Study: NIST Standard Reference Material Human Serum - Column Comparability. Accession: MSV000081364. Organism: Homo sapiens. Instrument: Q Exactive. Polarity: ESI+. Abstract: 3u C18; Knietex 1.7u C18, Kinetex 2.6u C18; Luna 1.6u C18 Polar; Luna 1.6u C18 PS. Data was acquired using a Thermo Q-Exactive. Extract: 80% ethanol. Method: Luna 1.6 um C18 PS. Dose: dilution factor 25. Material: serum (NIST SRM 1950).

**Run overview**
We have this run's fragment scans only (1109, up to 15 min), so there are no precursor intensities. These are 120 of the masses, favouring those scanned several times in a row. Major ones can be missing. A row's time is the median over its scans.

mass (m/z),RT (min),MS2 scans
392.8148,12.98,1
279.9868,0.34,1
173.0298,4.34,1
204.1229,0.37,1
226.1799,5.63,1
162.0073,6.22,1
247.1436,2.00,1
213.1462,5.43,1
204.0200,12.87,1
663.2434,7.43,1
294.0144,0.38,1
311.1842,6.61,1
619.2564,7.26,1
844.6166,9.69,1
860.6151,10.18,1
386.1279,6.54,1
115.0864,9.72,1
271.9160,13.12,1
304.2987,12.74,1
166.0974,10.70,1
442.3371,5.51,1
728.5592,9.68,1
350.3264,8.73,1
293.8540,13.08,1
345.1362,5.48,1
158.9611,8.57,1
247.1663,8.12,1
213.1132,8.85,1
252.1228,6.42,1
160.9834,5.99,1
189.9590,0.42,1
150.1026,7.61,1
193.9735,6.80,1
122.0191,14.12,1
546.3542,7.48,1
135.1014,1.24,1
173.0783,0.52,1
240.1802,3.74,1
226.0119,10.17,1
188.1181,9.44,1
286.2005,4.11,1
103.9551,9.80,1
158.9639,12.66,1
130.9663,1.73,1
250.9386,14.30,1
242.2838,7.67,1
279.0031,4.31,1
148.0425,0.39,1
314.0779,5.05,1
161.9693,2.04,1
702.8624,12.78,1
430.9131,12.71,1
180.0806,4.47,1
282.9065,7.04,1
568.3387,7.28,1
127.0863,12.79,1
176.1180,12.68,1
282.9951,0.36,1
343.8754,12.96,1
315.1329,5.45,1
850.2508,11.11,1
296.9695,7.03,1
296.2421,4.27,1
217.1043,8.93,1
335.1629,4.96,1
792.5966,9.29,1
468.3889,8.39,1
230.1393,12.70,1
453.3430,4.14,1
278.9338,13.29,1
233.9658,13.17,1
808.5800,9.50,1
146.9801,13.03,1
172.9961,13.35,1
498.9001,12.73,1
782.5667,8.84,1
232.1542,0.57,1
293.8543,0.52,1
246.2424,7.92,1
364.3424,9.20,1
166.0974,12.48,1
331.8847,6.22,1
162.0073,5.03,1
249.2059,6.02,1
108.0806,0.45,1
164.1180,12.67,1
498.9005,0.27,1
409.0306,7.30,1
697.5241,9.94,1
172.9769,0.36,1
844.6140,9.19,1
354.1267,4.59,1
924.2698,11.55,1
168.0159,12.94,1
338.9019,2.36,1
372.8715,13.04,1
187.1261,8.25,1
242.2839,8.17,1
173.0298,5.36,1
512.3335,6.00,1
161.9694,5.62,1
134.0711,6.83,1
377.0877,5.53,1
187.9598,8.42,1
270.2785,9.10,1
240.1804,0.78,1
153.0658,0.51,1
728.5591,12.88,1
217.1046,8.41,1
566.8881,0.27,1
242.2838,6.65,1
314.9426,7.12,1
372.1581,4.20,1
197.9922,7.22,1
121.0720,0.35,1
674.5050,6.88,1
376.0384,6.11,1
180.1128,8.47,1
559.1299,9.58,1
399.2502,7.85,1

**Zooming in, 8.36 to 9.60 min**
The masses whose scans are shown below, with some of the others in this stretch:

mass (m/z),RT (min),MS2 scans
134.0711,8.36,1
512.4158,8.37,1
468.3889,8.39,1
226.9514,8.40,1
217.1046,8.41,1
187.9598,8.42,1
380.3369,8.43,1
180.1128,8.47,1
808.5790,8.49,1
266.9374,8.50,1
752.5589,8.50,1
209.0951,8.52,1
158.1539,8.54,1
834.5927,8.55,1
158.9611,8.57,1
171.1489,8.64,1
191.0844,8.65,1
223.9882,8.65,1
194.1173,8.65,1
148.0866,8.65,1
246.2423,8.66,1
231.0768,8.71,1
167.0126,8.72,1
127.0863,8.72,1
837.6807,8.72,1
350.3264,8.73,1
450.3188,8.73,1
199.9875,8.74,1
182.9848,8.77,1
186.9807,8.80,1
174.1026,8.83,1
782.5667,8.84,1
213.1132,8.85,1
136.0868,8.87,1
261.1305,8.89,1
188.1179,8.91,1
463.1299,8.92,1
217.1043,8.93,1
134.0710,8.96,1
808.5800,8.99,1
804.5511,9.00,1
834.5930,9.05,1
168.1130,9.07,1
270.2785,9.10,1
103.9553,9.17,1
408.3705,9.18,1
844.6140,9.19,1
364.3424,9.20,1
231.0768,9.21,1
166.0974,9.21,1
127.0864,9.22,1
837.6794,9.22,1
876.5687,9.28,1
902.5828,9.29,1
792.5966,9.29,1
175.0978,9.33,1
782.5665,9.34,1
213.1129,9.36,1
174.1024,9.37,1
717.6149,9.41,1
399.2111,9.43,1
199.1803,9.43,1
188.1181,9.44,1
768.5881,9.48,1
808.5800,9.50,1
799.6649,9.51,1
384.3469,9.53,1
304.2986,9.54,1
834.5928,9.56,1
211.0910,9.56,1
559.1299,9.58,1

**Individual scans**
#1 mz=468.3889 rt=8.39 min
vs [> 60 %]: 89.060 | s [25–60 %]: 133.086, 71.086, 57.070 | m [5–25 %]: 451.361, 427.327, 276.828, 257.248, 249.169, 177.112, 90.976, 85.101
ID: [M+NH4]+ of C24H50O7; a weak lead is Hexaethylene glycol monododecyl ether, CCCCCCCCCCCCOCCOCCOCCOCCOCCOCCO or something close to it.
Assigned peaks:
- 57.070 C4H9+
- 71.086 C5H11+
- 85.101 C6H13+
- 249.169 C12H25O5+
- 257.248 C16H33O2+
- 451.361 C24H51O7+

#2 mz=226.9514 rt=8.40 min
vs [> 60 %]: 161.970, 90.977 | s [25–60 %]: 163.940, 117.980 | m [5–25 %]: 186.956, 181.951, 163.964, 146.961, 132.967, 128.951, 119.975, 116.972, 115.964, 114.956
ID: Reads as salt cluster ion.

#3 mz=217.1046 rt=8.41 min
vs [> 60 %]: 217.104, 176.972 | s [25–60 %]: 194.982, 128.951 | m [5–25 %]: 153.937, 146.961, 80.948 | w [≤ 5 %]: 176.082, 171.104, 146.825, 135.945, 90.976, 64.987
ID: Reads as inorganic or metal-containing ion.

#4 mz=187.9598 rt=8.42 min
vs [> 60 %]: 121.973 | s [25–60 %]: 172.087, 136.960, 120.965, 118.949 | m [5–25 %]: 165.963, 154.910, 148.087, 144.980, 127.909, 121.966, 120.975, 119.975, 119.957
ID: Reads as inorganic or metal-containing ion.

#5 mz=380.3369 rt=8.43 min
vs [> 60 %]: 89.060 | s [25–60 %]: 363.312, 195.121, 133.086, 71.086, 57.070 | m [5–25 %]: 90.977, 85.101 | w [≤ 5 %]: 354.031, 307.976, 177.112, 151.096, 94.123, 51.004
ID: Likely 3,6,9,12-Tetraoxatetracosan-1-ol, CCCCCCCCCCCCOCCOCCOCCOCCO or a close isomer (C20H42O5, [M+NH4]+).
Assigned peaks:
- 57.070 C4H9+
- 71.086 C5H11+
- 85.101 C6H13+
- 151.096 C6H15O4+

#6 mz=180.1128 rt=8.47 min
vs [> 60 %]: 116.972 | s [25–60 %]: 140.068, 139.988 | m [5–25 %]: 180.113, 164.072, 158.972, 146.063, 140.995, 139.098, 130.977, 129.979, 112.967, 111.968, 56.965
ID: Ion formula probably C9H14N3O+. Another ion of the same compound would help confirm this. Much of the strong signal is not assigned to this ion.

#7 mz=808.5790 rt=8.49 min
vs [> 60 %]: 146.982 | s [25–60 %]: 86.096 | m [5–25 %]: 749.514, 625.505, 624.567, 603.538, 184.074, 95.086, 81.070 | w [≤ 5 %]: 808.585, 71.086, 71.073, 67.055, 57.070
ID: C44H84NNaO8P+; most likely C44H84NO8P as [M+Na]+. No structure assigned.
Assigned peaks:
- 57.070 C4H9+
- 71.086 C5H11+
- 81.070 C6H9+
- 86.096 C5H12N+
- 95.086 C7H11+
- 146.982 C2H5NaO4P+
- 624.567 C40H75NNaO2+
- 808.585 precursor

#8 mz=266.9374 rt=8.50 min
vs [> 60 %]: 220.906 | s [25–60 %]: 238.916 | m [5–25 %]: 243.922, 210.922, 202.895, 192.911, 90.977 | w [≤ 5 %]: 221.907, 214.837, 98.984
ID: Reads as inorganic or metal-containing ion.

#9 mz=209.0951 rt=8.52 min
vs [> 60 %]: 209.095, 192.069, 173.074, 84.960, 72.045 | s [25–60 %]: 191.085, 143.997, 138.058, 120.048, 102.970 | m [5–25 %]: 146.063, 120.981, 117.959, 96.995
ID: Ion formula probably C7H17N2O3S+. This spectrum alone may not be enough to confirm it.
Assigned peaks:
- 72.045 C3H6NO+
- 96.995 CH5O3S+
- 120.048 C4H10NOS+
- 138.058 C4H12NO2S+
- 146.063 C6H12NOS+
- 173.074 C7H13N2OS+
- 191.085 C7H15N2O2S+
- 192.069 C7H14NO3S+
- 209.095 precursor

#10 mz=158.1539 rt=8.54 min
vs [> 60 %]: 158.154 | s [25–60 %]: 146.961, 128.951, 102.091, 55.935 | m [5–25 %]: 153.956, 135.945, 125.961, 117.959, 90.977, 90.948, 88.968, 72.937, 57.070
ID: C9H20NO+; most likely C9H19NO as [M+H]+. No structure assigned. Much of the strong signal is not assigned to this ion.

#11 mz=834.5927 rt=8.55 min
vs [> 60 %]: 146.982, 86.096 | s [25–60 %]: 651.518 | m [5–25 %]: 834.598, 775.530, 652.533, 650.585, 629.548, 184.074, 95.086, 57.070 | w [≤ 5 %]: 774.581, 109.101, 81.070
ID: C46H86NNaO8P+; most likely C46H86NO8P as [M+Na]+. No structure assigned.
Assigned peaks:
- 57.070 C4H9+
- 86.096 C5H12N+
- 95.086 C7H11+
- 146.982 C2H5NaO4P+
- 834.598 precursor

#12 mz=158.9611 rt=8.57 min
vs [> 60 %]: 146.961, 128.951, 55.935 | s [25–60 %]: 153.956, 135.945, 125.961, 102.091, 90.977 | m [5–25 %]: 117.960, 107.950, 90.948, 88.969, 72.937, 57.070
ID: Reads as inorganic or metal-containing ion.

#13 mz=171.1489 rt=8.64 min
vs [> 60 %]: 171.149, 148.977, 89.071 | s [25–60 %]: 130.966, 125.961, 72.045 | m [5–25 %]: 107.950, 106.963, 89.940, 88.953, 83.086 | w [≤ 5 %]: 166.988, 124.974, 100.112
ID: Ion formula probably C9H19N2O+. Much of the strong signal is not assigned to this ion.

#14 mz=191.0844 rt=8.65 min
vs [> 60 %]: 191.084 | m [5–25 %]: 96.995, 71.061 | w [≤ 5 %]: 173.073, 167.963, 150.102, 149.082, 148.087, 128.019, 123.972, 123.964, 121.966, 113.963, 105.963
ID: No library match. No confident formula. Precursor loses H2O to 173.073.

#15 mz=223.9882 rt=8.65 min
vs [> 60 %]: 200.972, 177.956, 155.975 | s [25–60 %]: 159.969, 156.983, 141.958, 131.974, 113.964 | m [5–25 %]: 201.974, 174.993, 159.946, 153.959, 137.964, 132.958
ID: Reads as inorganic or metal-containing ion.

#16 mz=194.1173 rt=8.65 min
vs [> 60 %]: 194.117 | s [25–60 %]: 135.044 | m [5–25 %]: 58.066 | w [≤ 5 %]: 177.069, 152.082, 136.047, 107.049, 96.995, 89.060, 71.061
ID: C11H16NO2+; most likely C11H16NO2 as [M]+. No structure assigned.
Possible structures for C11H16NO2 [M]+ (probability):
- (4-carboxyphenyl)methyl-trimethylazanium, C[N+](C)(C)Cc1ccc(C(=O)O)cc1 (0.56)
- (3-carboxyphenyl)methyl-trimethylazanium, C[N+](C)(C)Cc1cccc(C(=O)O)c1 (0.06)
- something else (0.38)
Assigned peaks:
- 58.066 C3H8N+
- 107.049 C7H7O+
- 135.044 C8H7O2+
- 194.117 precursor

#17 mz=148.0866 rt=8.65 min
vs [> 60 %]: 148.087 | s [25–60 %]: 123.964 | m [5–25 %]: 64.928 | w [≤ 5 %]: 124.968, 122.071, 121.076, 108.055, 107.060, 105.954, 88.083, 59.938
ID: Ion formula probably C8H10N3+. This scan alone may not settle the call.

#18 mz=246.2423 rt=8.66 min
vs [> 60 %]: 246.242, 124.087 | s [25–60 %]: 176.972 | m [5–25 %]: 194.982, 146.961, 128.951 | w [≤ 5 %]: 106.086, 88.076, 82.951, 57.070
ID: Ion formula probably C14H32NO2+. This scan alone may not settle the call. Much of the strong signal is not assigned to this ion.

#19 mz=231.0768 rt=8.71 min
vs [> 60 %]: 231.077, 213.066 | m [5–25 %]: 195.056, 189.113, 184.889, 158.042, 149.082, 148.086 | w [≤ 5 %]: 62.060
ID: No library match. Formula candidates: C12H11N2O3+, score 0.85. If right, neutral C12H10N2O3, [M+H]+. Assuming C12H11N2O3+: assigned ions: 213.066 C12H9N2O2+, 195.056 C12H7N2O+. Precursor loses H2O to 213.066, 2 H2O to 195.056.

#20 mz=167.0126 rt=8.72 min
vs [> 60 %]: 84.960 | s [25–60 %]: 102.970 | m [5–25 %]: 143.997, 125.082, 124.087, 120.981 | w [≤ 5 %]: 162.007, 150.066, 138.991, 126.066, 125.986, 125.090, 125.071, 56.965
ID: Reads as inorganic or metal-containing ion.

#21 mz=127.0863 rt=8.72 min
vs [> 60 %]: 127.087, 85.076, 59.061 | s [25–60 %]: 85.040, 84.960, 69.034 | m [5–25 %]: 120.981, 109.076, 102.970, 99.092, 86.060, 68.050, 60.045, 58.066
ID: C6H11N2O+; most likely C6H10N2O as [M+H]+. No structure assigned.
Possible structures for C6H10N2O [M+H]+ (probability):
- 2,4-dimethyl-4,5-dihydro-1H-pyrimidin-6-one, CC1=NC(C)CC(=O)N1 (0.28)
- CC=CC(=O)NC(C)=N (in silico) (0.03)
- something else (0.69)
Assigned peaks:
- 58.066 C3H8N+
- 59.061 C2H7N2+
- 60.045 C2H6NO+
- 68.050 C4H6N+
- 69.034 C4H5O+
- 85.040 C3H5N2O+
- 85.076 C4H9N2+
- 86.060 C4H8NO+
- 99.092 C5H11N2+
- 109.076 C6H9N2+
- 127.087 precursor

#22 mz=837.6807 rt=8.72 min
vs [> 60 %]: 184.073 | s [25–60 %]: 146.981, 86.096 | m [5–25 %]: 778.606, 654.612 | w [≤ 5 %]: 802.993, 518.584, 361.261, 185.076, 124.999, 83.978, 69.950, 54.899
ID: Ion formula probably C47H95N2NaO6P+.
Assigned peaks:
- 86.096 C5H12N+
- 146.981 C2H5NaO4P+
- 778.606 C44H86NNaO6P+

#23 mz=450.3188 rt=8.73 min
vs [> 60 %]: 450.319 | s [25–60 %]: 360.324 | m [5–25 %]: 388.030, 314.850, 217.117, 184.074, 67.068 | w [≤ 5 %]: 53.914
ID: Ion formula probably C24H45NNaO5+. Another ion of the same compound would help confirm this.
Assigned peaks:
- 360.324 C22H43NNaO+
- 450.319 precursor

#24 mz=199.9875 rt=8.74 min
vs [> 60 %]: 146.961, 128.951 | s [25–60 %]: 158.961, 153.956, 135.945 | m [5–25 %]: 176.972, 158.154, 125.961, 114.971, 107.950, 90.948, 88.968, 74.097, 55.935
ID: Reads as inorganic or metal-containing ion.

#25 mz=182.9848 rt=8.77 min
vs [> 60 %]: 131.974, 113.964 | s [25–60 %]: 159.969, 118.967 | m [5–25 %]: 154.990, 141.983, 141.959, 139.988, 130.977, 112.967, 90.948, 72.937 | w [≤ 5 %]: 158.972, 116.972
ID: Reads as inorganic or metal-containing ion.

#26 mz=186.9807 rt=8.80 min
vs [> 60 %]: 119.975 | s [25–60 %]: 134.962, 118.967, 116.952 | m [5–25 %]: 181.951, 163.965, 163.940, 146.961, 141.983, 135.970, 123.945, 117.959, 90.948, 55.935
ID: Reads as inorganic or metal-containing ion.

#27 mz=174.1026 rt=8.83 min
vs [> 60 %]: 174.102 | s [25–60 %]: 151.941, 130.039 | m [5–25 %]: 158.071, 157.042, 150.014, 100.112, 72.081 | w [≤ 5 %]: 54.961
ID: Ion formula probably C10H12N3+.

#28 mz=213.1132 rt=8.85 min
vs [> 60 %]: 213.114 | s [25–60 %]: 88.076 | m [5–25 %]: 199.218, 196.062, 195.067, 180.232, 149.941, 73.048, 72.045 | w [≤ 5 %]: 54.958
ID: Reads as inorganic or metal-containing ion. This scan alone may not settle the call.

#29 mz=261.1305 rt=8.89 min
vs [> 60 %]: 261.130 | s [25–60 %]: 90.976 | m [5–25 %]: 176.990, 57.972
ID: Ion formula probably C10H22NaO6+. Another ion of the same compound would help confirm this.

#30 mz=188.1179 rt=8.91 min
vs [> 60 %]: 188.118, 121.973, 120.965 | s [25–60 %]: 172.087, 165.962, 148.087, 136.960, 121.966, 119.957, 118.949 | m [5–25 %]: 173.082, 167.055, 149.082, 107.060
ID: Ion formula probably C11H14N3+. This spectrum alone may not be enough to confirm it. Much of the strong signal is not assigned to this ion.

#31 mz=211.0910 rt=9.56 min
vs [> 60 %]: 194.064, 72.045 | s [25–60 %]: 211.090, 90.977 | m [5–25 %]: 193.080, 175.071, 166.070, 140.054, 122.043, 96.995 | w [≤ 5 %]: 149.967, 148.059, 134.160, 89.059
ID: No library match. No confident formula. Precursor loses NH3 to 194.064, H2O to 193.080, 2 H2O to 175.071, CH3NO to 166.070.

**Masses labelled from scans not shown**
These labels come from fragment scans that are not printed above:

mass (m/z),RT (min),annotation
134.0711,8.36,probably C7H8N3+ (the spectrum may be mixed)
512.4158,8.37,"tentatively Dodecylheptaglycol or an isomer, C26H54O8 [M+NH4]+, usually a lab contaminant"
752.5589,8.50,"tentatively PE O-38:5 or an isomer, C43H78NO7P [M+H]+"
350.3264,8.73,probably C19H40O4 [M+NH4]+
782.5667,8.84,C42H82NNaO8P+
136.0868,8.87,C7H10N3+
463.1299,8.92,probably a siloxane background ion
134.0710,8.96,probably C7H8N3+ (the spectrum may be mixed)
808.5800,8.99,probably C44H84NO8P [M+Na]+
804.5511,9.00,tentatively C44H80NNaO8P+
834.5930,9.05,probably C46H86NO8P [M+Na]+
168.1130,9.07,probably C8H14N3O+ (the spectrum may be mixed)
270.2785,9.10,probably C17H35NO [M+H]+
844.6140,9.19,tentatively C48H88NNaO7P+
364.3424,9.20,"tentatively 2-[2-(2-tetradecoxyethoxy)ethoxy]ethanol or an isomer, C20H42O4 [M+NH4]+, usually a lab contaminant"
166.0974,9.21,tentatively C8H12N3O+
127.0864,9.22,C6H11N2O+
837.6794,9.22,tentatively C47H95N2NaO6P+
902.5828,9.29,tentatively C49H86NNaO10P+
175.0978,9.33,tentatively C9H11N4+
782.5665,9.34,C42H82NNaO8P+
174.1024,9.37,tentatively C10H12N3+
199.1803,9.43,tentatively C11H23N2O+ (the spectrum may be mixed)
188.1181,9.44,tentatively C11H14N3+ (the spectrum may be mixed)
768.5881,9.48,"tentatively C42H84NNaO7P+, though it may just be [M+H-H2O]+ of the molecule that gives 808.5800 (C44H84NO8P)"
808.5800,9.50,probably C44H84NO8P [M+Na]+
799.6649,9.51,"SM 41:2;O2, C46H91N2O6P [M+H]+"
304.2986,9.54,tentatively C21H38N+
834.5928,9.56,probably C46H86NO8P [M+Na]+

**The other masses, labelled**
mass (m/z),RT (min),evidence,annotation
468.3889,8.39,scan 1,"tentatively Hexaethylene glycol monododecyl ether or an isomer, C24H50O7 [M+NH4]+, usually a lab contaminant"
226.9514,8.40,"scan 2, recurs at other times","probably a salt cluster ion (perhaps background, or a peak's tail)"
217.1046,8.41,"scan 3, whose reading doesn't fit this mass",unlabelled
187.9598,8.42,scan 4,probably an inorganic or metal-containing ion
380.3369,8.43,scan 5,"likely 3,6,9,12-Tetraoxatetracosan-1-ol or an isomer, C20H42O5 [M+NH4]+, usually a lab contaminant"
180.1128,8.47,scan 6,tentatively C9H14N3O+ (the spectrum may be mixed)
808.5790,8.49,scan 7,probably C44H84NO8P [M+Na]+
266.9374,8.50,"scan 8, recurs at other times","probably an inorganic or metal-containing ion (perhaps background, or a peak's tail)"
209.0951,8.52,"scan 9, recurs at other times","tentatively C7H17N2O3S+ (perhaps background, or a peak's tail)"
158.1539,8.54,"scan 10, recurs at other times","probably C9H19NO [M+H]+ (the spectrum may be mixed) (perhaps background, or a peak's tail)"
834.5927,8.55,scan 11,probably C46H86NO8P [M+Na]+
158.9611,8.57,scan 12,probably an inorganic or metal-containing ion
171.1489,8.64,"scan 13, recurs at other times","tentatively C9H19N2O+ (the spectrum may be mixed) (perhaps background, or a peak's tail)"
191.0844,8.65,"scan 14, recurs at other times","unlabelled (perhaps background, or a peak's tail)"
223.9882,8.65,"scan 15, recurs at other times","probably an inorganic or metal-containing ion (perhaps background, or a peak's tail)"
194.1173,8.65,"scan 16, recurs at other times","probably C11H16NO2 [M]+ (perhaps background, or a peak's tail)"
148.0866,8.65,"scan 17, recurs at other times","tentatively C8H10N3+ (perhaps background, or a peak's tail)"
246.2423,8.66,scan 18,tentatively C14H32NO2+ (the spectrum may be mixed)
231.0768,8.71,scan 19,unlabelled
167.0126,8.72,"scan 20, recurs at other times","probably an inorganic or metal-containing ion (perhaps background, or a peak's tail)"
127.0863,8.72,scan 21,probably C6H10N2O [M+H]+
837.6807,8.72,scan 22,tentatively C47H95N2NaO6P+
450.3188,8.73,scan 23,tentatively C24H45NNaO5+
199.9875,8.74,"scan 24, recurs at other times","probably an inorganic or metal-containing ion (perhaps background, or a peak's tail)"
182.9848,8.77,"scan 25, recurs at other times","probably an inorganic or metal-containing ion (perhaps background, or a peak's tail)"
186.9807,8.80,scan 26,probably an inorganic or metal-containing ion
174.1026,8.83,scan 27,tentatively C10H12N3+
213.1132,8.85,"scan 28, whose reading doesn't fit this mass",unlabelled
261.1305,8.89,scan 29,tentatively C10H22NaO6+
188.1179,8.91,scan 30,tentatively C11H14N3+ (the spectrum may be mixed)
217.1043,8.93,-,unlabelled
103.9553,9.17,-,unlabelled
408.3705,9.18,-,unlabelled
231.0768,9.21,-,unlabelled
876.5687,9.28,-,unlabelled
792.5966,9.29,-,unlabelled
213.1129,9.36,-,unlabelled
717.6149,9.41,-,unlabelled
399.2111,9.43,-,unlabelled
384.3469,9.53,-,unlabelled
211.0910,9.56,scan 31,unlabelled
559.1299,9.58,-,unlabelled